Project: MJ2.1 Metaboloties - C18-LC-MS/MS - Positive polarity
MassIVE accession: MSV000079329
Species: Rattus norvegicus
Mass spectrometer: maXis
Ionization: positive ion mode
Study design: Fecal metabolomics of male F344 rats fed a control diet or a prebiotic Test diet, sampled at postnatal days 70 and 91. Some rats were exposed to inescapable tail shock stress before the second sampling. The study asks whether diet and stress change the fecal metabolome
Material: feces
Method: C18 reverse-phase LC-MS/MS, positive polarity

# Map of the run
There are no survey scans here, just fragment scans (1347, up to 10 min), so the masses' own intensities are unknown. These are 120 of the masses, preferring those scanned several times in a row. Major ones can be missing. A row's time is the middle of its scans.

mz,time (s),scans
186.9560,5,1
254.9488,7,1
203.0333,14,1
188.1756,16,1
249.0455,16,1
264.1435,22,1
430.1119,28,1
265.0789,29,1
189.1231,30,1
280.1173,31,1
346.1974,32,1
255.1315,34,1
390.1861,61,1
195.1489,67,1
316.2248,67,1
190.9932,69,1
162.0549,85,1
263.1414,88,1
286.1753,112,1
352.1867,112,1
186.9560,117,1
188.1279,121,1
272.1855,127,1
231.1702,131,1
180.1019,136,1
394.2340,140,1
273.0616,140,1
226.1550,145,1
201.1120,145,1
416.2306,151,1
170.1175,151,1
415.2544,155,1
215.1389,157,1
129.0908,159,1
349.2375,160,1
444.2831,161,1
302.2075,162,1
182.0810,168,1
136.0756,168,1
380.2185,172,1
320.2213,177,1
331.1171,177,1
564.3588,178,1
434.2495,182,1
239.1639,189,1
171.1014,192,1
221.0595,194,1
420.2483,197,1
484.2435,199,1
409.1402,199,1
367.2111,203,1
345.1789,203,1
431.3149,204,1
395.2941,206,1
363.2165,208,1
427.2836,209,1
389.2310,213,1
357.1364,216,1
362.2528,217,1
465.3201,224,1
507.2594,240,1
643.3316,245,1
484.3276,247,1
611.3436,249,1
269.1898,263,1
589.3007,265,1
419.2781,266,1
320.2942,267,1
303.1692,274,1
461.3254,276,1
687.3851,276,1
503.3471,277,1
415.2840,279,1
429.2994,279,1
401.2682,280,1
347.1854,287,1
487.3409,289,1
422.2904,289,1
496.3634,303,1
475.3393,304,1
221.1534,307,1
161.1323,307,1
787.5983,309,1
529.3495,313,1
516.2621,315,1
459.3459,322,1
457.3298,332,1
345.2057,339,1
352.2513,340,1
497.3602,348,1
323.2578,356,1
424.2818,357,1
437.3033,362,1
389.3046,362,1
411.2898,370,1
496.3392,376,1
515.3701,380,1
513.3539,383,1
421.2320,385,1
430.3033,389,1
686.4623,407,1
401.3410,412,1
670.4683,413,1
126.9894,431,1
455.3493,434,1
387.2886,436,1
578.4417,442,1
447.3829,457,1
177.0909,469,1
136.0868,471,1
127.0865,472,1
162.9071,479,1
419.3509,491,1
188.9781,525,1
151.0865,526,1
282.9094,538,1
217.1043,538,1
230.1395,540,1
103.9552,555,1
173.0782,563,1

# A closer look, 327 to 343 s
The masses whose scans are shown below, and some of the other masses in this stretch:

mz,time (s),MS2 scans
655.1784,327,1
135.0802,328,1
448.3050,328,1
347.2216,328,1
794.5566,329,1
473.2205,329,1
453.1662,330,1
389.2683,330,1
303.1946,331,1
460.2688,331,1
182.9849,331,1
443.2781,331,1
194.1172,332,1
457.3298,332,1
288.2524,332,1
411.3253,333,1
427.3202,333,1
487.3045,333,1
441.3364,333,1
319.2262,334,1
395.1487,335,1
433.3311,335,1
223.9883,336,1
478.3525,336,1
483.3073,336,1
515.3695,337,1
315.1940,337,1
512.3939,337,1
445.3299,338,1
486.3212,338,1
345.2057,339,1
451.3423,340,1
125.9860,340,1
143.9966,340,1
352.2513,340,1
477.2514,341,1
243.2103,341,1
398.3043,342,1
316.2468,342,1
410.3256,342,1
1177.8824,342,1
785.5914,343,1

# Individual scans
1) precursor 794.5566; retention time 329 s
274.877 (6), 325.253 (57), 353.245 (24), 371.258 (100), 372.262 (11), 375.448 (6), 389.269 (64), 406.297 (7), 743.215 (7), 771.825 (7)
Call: C48H76NO8+; most likely C24H36O4 as [2M+NH4]+. No structure assigned. (p = 0.80). Class: Steroids and steroid derivatives. This ion alone may not settle the call.
Annotated peaks:
  m/z 325.253 C23H33O+
  m/z 371.258 C24H35O3+
  m/z 389.269 C24H37O4+

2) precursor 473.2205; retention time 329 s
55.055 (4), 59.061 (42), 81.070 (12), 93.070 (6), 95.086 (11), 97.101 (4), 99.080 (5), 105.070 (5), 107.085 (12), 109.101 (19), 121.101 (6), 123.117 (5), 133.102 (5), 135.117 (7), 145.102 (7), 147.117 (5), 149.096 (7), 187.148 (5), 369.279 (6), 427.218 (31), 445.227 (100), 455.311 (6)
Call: Neutral losses: CO to 445.227. Small ions: 149.096 C10H13O+, 147.117 C11H15+, 145.102 C11H13+, 135.117 C10H15+, 133.102 C10H13+, 123.117 C9H15+, 121.101 C9H13+, 109.101 C8H13+, 107.085 C8H11+, 95.086 C7H11+, 93.070 C7H9+, 81.070 C6H9+, 59.061 C2H7N2+. Tentative formulas, best first: C32H29N2O2+ 0.15. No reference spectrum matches.

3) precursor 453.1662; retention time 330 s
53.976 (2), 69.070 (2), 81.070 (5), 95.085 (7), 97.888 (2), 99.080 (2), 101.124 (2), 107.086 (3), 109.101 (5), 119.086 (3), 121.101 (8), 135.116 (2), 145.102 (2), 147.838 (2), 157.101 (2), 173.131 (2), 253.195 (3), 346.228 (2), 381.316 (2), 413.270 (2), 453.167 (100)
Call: Best ion formula, uncertain: C24H30KO6+. A better scan would help confirm this. (p = 0.70).
Annotated peaks:
  m/z 69.070 C5H9+
  m/z 81.070 C6H9+
  m/z 95.085 C7H11+
  m/z 99.080 C6H11O+
  m/z 107.086 C8H11+
  m/z 109.101 C8H13+
  m/z 119.086 C9H11+
  m/z 121.101 C9H13+
  m/z 135.116 C10H15+
  m/z 145.102 C11H13+
  m/z 157.101 C12H13+
  m/z 253.195 C19H25+
  m/z 453.167 C24H30KO6+ (precursor)

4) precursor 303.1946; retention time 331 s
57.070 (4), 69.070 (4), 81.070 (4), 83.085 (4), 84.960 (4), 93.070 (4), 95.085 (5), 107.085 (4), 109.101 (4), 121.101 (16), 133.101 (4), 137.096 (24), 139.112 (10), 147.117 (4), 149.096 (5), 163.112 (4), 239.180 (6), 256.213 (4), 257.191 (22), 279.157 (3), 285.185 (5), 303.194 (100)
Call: Ion formula C19H27O3+; adduct and structure open. (p = 0.97).
Annotated peaks:
  m/z 57.070 C4H9+
  m/z 69.070 C5H9+
  m/z 81.070 C6H9+
  m/z 83.085 C6H11+
  m/z 93.070 C7H9+
  m/z 95.085 C7H11+
  m/z 107.085 C8H11+
  m/z 109.101 C8H13+
  m/z 121.101 C9H13+
  m/z 133.101 C10H13+
  m/z 137.096 C9H13O+
  m/z 139.112 C9H15O+
  m/z 147.117 C11H15+
  m/z 149.096 C10H13O+
  m/z 163.112 C11H15O+
  m/z 239.180 C18H23+ (CH2O2 + H2O lost)
  m/z 257.191 C18H25O+ (CH2O2 lost)
  m/z 285.185 C19H25O2+ (H2O lost)
  m/z 303.194 C19H27O3+ (precursor)

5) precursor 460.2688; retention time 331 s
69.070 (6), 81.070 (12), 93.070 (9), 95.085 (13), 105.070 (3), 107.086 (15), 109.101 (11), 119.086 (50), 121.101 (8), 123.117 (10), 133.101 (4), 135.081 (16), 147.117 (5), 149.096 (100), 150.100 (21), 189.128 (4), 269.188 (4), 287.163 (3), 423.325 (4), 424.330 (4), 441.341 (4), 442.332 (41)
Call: Best ion formula, uncertain: C26H38NO6+. (p = 0.72).
Annotated peaks:
  m/z 69.070 C5H9+
  m/z 81.070 C6H9+
  m/z 93.070 C7H9+
  m/z 95.085 C7H11+
  m/z 107.086 C8H11+
  m/z 109.101 C8H13+
  m/z 119.086 C9H11+
  m/z 121.101 C9H13+
  m/z 123.117 C9H15+
  m/z 135.081 C9H11O+
  m/z 147.117 C11H15+
  m/z 149.096 C10H13O+

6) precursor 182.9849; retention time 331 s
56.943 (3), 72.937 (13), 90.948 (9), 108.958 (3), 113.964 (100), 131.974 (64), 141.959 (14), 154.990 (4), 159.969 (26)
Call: Reads as inorganic or metal-containing ion. (p = 0.80)

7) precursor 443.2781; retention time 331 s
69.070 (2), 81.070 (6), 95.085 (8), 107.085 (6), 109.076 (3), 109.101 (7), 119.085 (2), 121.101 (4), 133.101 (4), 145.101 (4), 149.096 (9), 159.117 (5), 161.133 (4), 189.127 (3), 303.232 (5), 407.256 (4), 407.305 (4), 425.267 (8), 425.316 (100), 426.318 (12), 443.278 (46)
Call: Ion formula C27H39O5+; adduct and structure open. Some main peaks are unassigned, so the spectrum may be mixed.

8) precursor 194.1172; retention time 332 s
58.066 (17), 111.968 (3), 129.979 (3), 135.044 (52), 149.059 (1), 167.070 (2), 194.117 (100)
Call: Tentatively (4-carboxyphenyl)methyl-trimethylazanium, C[N+](C)(C)Cc1ccc(C(=O)O)cc1 (C11H16NO2, [M]+). (p = 0.58).
Annotated peaks:
  m/z 58.066 C3H8N+
  m/z 135.044 C8H7O2+ (C3H9N lost)
  m/z 194.117 C11H16NO2+ (precursor)
Ranked candidates for C11H16NO2 [M]+:
  (4-carboxyphenyl)methyl-trimethylazanium, C[N+](C)(C)Cc1ccc(C(=O)O)cc1, p=0.58
  (3-carboxyphenyl)methyl-trimethylazanium, C[N+](C)(C)Cc1cccc(C(=O)O)c1, p=0.06
  something else, p=0.36

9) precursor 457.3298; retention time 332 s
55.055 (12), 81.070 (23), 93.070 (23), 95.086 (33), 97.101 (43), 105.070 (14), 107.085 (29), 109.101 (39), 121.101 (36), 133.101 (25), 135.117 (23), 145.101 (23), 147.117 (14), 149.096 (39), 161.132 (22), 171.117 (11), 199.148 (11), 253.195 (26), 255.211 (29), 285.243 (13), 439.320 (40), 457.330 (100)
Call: Best ion formula, uncertain: C29H45O4+. (p = 0.50).
Annotated peaks:
  m/z 55.055 C4H7+
  m/z 81.070 C6H9+
  m/z 93.070 C7H9+
  m/z 95.086 C7H11+
  m/z 97.101 C7H13+
  m/z 105.070 C8H9+
  m/z 107.085 C8H11+
  m/z 109.101 C8H13+
  m/z 121.101 C9H13+
  m/z 133.101 C10H13+
  m/z 135.117 C10H15+
  m/z 145.101 C11H13+
  m/z 147.117 C11H15+
  m/z 149.096 C10H13O+
  m/z 161.132 C12H17+
  m/z 171.117 C13H15+
  m/z 199.148 C15H19+
  m/z 253.195 C19H25+
  m/z 255.211 C19H27+
  m/z 285.243 C17H33O3+
  m/z 439.320 C29H43O3+ (H2O lost)
  m/z 457.330 C29H45O4+ (precursor)

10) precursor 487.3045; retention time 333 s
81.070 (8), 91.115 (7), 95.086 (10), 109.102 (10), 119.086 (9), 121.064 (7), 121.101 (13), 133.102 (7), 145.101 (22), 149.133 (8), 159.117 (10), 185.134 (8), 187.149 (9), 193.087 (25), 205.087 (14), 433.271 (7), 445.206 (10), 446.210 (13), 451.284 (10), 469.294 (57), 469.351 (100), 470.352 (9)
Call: Ion formula C29H43O6+; adduct and structure open.

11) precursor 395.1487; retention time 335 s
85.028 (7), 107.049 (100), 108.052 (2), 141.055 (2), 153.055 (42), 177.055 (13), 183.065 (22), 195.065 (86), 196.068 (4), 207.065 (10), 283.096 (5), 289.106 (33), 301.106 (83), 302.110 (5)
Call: Tentatively COc1cc(O)c(Cc2ccccc2O)c(O)c1C(=O)CCc1ccc(O)cc1 (C23H22O6, [M+H]+). (p = 0.59). Class: Diarylheptanoids.
Annotated peaks:
  m/z 85.028 C4H5O2+
  m/z 107.049 C7H7O+
  m/z 153.055 C8H9O3+
  m/z 177.055 C10H9O3+
  m/z 183.065 C9H11O4+
  m/z 195.065 C10H11O4+
  m/z 207.065 C11H11O4+
  m/z 283.096 C17H15O4+
  m/z 289.106 C16H17O5+
  m/z 301.106 C17H17O5+ (C6H6O lost)
Ranked candidates for C23H22O6 [M+H]+:
  COc1cc(O)c(Cc2ccccc2O)c(O)c1C(=O)CCc1ccc(O)cc1, p=0.59
  something else, p=0.41

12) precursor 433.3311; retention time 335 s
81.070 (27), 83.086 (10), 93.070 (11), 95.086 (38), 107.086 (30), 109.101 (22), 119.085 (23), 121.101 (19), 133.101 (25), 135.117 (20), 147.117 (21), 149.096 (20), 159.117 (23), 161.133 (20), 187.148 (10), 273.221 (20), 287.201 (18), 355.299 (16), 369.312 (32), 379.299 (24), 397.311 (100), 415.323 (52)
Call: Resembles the [M+H-H2O]+ spectrum of Deoxycholic acid (CC(CCC(=O)O)C1CCC2C3CCC4CC(O)CCC4(C)C3CC(O)C12C, m/z 375.2894); the precursor differs by +C3H6O. That gives C27H45O4+. The scaffold is a hypothesis.
Annotated peaks:
  m/z 81.070 C6H9+
  m/z 83.086 C6H11+
  m/z 93.070 C7H9+
  m/z 95.086 C7H11+
  m/z 107.086 C8H11+
  m/z 109.101 C8H13+
  m/z 119.085 C9H11+
  m/z 121.101 C9H13+
  m/z 133.101 C10H13+
  m/z 135.117 C10H15+
  m/z 147.117 C11H15+
  m/z 149.096 C10H13O+
  m/z 159.117 C12H15+
  m/z 161.133 C12H17+
  m/z 187.148 C14H19+
  m/z 273.221 C19H29O+
  m/z 379.299 C27H39O+ (3 H2O lost)
  m/z 397.311 C27H41O2+ (2 H2O lost)
  m/z 415.323 C27H43O3+ (H2O lost)

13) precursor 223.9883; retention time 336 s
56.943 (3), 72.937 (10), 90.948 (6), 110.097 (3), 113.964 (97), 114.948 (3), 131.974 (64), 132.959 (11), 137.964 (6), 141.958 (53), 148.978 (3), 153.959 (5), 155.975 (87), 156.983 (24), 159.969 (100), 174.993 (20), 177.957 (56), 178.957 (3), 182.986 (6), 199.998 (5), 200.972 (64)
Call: Reads as inorganic or metal-containing ion. (p = 0.80)

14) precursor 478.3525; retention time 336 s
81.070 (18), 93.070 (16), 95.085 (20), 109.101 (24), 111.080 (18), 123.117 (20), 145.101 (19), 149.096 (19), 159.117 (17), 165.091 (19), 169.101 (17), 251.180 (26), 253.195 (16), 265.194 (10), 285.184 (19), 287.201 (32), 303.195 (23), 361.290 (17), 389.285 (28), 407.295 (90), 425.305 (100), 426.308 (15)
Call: C28H48NO5+; most likely C28H44O5 as [M+NH4]+. No structure assigned. (p = 0.95).
Annotated peaks:
  m/z 81.070 C6H9+
  m/z 93.070 C7H9+
  m/z 95.085 C7H11+
  m/z 109.101 C8H13+
  m/z 111.080 C7H11O+
  m/z 123.117 C9H15+
  m/z 145.101 C11H13+
  m/z 149.096 C10H13O+
  m/z 159.117 C12H15+
  m/z 165.091 C10H13O2+
  m/z 169.101 C13H13+
  m/z 251.180 C19H23+
  m/z 253.195 C19H25+
  m/z 287.201 C19H27O2+
  m/z 303.195 C19H27O3+
  m/z 361.290 C27H37+
  m/z 389.285 C28H37O+
  m/z 407.295 C28H39O2+
  m/z 425.305 C28H41O3+ (2 H2O + NH3 lost)

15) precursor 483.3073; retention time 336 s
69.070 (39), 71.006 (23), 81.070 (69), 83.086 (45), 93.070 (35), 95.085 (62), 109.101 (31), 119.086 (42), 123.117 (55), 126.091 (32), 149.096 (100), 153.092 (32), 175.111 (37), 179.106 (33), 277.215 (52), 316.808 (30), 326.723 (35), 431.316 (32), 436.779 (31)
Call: Elutes with scan 14, and the two masses fit one molecule, C28H44O5, as [M+NH4]+ there and [M+Na]+ here. Going by this scan only: Small ions: 149.096 C10H13O+, 123.117 C9H15+, 119.086 C9H11+, 109.101 C8H13+, 95.085 C7H11+, 93.070 C7H9+, 83.086 C6H11+, 81.070 C6H9+, 69.070 C5H9+. Formula: undetermined. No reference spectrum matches.

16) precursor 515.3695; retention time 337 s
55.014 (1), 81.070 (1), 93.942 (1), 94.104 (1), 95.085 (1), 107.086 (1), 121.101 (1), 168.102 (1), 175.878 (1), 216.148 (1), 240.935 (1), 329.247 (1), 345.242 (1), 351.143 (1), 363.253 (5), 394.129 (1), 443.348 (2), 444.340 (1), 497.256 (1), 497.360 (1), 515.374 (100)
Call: Best ion formula, uncertain: C30H52NaO5+. A better scan would help confirm this. (p = 0.73).
Annotated peaks:
  m/z 81.070 C6H9+
  m/z 95.085 C7H11+
  m/z 107.086 C8H11+
  m/z 121.101 C9H13+
  m/z 329.247 C22H33O2+
  m/z 345.242 C22H33O3+
  m/z 363.253 C22H35O4+
  m/z 443.348 C27H48NaO3+ (C3H4O2 lost)
  m/z 497.360 C30H50NaO4+ (H2O lost)
  m/z 515.374 C30H52NaO5+ (precursor)

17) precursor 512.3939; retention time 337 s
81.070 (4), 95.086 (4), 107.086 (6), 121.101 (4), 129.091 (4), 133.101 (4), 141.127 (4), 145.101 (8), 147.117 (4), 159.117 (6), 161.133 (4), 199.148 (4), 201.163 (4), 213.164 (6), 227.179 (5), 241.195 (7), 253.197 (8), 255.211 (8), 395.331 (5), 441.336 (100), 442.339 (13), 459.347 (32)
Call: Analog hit: trihydroxycholestanoic acid | CC(CCCC(C)C1CCC2C3C(O)CC4CC(O)CCC4(C)C3CC(O)C12C)C(=O)O | [M+NH4]+ | delta +44.0262 | +C2H4O. That gives C29H50O6 ([M+NH4]+). The scaffold is a hypothesis.
Annotated peaks:
  m/z 81.070 C6H9+
  m/z 95.086 C7H11+
  m/z 107.086 C8H11+
  m/z 121.101 C9H13+
  m/z 133.101 C10H13+
  m/z 141.127 C9H17O+
  m/z 145.101 C11H13+
  m/z 147.117 C11H15+
  m/z 159.117 C12H15+
  m/z 161.133 C12H17+
  m/z 199.148 C15H19+
  m/z 201.163 C15H21+
  m/z 213.164 C16H21+
  m/z 227.179 C17H23+
  m/z 241.195 C18H25+
  m/z 255.211 C19H27+
  m/z 441.336 C29H45O3+
  m/z 459.347 C29H47O4+ (2 H2O + NH3 lost)

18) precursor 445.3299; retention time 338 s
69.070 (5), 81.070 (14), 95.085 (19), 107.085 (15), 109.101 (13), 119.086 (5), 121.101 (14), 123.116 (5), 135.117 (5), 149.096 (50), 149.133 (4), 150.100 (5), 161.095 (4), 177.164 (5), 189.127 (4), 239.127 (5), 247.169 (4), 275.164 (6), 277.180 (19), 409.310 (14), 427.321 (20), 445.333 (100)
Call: Ion formula C28H45O4+; adduct and structure open. (p = 0.99).
Annotated peaks:
  m/z 69.070 C5H9+
  m/z 81.070 C6H9+
  m/z 95.085 C7H11+
  m/z 107.085 C8H11+
  m/z 109.101 C8H13+
  m/z 119.086 C9H11+
  m/z 121.101 C9H13+
  m/z 123.116 C9H15+
  m/z 135.117 C10H15+
  m/z 149.096 C10H13O+
  m/z 149.133 C11H17+
  m/z 161.095 C11H13O+
  m/z 177.164 C13H21+
  m/z 189.127 C13H17O+
  m/z 239.127 C13H19O4+
  m/z 247.169 C16H23O2+
  m/z 275.164 C17H23O3+
  m/z 277.180 C17H25O3+
  m/z 409.310 C28H41O2+ (2 H2O lost)
  m/z 427.321 C28H43O3+ (H2O lost)
  m/z 445.333 C28H45O4+ (precursor)

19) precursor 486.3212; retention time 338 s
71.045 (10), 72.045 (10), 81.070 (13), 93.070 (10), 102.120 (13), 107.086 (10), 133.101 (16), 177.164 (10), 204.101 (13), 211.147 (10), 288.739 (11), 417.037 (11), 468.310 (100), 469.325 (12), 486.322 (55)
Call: Best ion formula, uncertain: C29H44NO5+. (p = 0.89).
Annotated peaks:
  m/z 72.045 C3H6NO+
  m/z 81.070 C6H9+
  m/z 93.070 C7H9+
  m/z 107.086 C8H11+
  m/z 133.101 C10H13+
  m/z 177.164 C13H21+
  m/z 204.101 C12H14NO2+
  m/z 468.310 C29H42NO4+ (H2O lost)
  m/z 486.322 C29H44NO5+ (precursor)

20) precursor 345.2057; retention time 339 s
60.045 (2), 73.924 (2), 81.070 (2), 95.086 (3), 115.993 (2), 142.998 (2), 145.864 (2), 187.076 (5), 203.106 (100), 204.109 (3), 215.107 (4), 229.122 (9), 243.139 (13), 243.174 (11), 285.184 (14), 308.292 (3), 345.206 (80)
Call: C21H29O4+; most likely C21H28O4 as [M+H]+. No structure assigned. (p = 0.98). Class: Prenol lipids.
Annotated peaks:
  m/z 187.076 C12H11O2+
  m/z 203.106 C13H15O2+
  m/z 215.107 C14H15O2+
  m/z 229.122 C15H17O2+
  m/z 243.139 C16H19O2+
  m/z 243.174 C17H23O+
  m/z 285.184 C19H25O2+ (C2H4O2 lost)
  m/z 345.206 C21H29O4+ (precursor)
Ranked candidates for C21H28O4 [M+H]+:
  COC(=O)C1(C)CCCC2(C)c3cc(O)c(C(C)C)cc3C(=O)CC12, p=0.13
  COC(=O)C1(C)CCCC2(C)c3cc(OC)c(C(C)=O)cc3CCC12, p=0.10
  COC(=O)C1(C)CCCC2(C)c3ccc(C(C)C)cc3OC(=O)CC12, p=0.05
  something else, p=0.72

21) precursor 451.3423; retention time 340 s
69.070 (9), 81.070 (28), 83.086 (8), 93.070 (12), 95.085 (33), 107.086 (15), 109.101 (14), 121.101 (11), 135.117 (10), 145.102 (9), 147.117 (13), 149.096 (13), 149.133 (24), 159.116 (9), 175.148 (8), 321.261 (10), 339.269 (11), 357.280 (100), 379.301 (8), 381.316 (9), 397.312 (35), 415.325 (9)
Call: Best ion formula, uncertain: C27H47O5+. (p = 0.70). Class: Steroids and steroid derivatives.
Annotated peaks:
  m/z 69.070 C5H9+
  m/z 81.070 C6H9+
  m/z 83.086 C6H11+
  m/z 93.070 C7H9+
  m/z 95.085 C7H11+
  m/z 107.086 C8H11+
  m/z 109.101 C8H13+
  m/z 121.101 C9H13+
  m/z 135.117 C10H15+
  m/z 145.102 C11H13+
  m/z 147.117 C11H15+
  m/z 149.096 C10H13O+
  m/z 149.133 C11H17+
  m/z 175.148 C13H19+
  m/z 339.269 C24H35O+
  m/z 357.280 C24H37O2+
  m/z 379.301 C27H39O+
  m/z 397.312 C27H41O2+ (3 H2O lost)
Ranked candidates for C27H46O5 [M+H]+:
  CC(CCC(=O)OCCCO)C1CCC2C3CCC4CC(O)CCC4(C)C3CC(O)C12C, p=0.11
  something else, p=0.89

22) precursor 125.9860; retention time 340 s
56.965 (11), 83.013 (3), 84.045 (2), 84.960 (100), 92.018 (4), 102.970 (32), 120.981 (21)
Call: Reads as calcium adduct ion (CaC3H4NO2+). (p = 0.65)

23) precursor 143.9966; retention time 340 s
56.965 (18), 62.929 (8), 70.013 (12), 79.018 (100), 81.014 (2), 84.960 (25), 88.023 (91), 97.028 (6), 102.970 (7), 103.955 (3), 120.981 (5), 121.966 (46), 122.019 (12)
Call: Small ions: 97.028 C5H5O2+, 79.018 C5H3O+. Formula: undetermined. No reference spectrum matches.

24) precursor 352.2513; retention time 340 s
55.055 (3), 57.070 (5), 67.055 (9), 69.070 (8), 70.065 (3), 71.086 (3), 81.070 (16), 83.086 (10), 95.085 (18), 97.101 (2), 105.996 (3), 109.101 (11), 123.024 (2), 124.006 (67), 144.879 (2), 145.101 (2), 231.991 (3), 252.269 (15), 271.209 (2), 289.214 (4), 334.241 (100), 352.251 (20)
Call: C17H38NO4S+; most likely C17H37NO4S as [M+H]+. No structure assigned. (p = 0.98). Class: Organic sulfonic acids and derivatives.
Annotated peaks:
  m/z 57.070 C4H9+
  m/z 67.055 C5H7+
  m/z 69.070 C5H9+
  m/z 81.070 C6H9+
  m/z 83.086 C6H11+
  m/z 95.085 C7H11+
  m/z 109.101 C8H13+
  m/z 124.006 C2H6NO3S+
  m/z 252.269 C17H34N+
  m/z 334.241 C17H36NO3S+ (H2O lost)
  m/z 352.251 C17H38NO4S+ (precursor)

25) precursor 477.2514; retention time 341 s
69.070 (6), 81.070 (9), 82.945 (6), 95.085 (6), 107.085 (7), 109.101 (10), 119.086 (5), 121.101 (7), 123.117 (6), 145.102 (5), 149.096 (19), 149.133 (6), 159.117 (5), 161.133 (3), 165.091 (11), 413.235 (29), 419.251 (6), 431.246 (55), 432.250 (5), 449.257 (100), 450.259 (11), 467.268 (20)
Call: Neutral losses: CO to 449.257, CH2O2 to 431.246, CH2O2 + H2O to 413.235. Small ions: 149.133 C11H17+, 145.102 C11H13+, 123.117 C9H15+, 121.101 C9H13+, 119.086 C9H11+, 109.101 C8H13+, 107.085 C8H11+, 95.085 C7H11+, 81.070 C6H9+, 69.070 C5H9+. Tentative formulas, best first: C25H38N2O5P+ 0.48; C32H33N2O2+ 0.14. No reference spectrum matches.

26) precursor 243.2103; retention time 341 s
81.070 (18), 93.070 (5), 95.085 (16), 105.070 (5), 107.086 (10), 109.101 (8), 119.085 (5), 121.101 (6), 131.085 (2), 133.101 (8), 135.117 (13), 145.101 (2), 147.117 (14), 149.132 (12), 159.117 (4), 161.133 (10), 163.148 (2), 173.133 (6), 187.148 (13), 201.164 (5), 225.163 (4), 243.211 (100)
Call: Ion formula C18H27+; adduct and structure open. (p = 1.00).
Annotated peaks:
  m/z 81.070 C6H9+
  m/z 93.070 C7H9+
  m/z 95.085 C7H11+
  m/z 105.070 C8H9+
  m/z 107.086 C8H11+
  m/z 109.101 C8H13+
  m/z 119.085 C9H11+
  m/z 121.101 C9H13+
  m/z 131.085 C10H11+
  m/z 133.101 C10H13+
  m/z 135.117 C10H15+
  m/z 145.101 C11H13+ (C7H14 lost)
  m/z 147.117 C11H15+ (C7H12 lost)
  m/z 149.132 C11H17+ (C7H10 lost)
  m/z 159.117 C12H15+ (C6H12 lost)
  m/z 161.133 C12H17+ (C6H10 lost)
  m/z 163.148 C12H19+ (C6H8 lost)
  m/z 173.133 C13H17+ (C5H10 lost)
  m/z 187.148 C14H19+ (C4H8 lost)
  m/z 201.164 C15H21+ (C3H6 lost)
  m/z 243.211 C18H27+ (precursor)

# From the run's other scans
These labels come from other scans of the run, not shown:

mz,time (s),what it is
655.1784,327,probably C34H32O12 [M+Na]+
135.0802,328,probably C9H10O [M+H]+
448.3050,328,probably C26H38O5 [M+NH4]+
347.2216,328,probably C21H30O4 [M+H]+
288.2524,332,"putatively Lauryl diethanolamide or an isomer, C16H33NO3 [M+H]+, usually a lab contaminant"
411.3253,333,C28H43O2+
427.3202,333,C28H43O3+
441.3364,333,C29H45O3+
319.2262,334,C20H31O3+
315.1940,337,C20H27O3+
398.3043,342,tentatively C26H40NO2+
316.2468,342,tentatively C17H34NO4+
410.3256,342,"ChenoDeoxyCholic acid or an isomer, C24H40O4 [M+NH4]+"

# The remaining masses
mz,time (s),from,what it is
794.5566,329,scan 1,probably C24H36O4 [2M+NH4]+
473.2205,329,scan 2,not assigned
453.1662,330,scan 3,tentatively C24H30KO6+
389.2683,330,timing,probably [M+H]+ of the molecule that gives 794.5566 (C24H36O4)
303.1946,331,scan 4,C19H27O3+
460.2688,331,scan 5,tentatively C26H38NO6+
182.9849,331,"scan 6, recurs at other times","probably an inorganic or metal-containing ion (perhaps background, or a peak's tail)"
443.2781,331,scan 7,probably C27H39O5+ (the spectrum may be mixed)
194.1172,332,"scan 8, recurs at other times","tentatively (4-carboxyphenyl)methyl-trimethylazanium, C11H16NO2 [M]+, usually a lab contaminant (perhaps background, or a peak's tail)"
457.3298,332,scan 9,tentatively C29H45O4+
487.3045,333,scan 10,probably C29H43O6+
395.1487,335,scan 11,"tentatively COc1cc(O)c(Cc2ccccc2O)c(O)c1C(=O)CCc1ccc(O)cc1, C23H22O6 [M+H]+"
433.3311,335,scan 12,C27H45O4+
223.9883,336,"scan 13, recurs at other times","probably an inorganic or metal-containing ion (perhaps background, or a peak's tail)"
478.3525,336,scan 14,probably C28H44O5 [M+NH4]+
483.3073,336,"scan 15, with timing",probably [M+Na]+ of the molecule that gives 478.3525 (C28H44O5)
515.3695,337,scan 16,tentatively C30H52NaO5+
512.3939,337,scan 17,probably C29H50O6 [M+NH4]+
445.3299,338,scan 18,C28H45O4+
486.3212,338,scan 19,tentatively C29H44NO5+
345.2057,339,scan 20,probably C21H28O4 [M+H]+
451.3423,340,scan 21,tentatively C27H47O5+
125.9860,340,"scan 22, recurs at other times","probably a calcium adduct ion (perhaps background, or a peak's tail)"
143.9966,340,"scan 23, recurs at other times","not assigned (perhaps background, or a peak's tail)"
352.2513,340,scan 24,probably C17H37NO4S [M+H]+
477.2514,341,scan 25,not assigned
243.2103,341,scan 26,C18H27+
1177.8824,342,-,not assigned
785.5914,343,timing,probably [2M+H]+ of the molecule that gives 410.3256 (ChenoDeoxyCholic acid or an isomer)

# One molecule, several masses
- At 329 s, 2 masses probably come from one molecule, C24H36O4: 794.5566 [2M+NH4]+ and 389.2683 [M+H]+.
- At 336 s, 2 masses probably come from one molecule, C28H44O5: 478.3525 [M+NH4]+ and 483.3073 [M+Na]+.
- At 342 s, 2 masses probably come from one molecule, ChenoDeoxyCholic acid or an isomer (C24H40O4): 410.3256 [M+NH4]+ and 785.5914 [2M+H]+.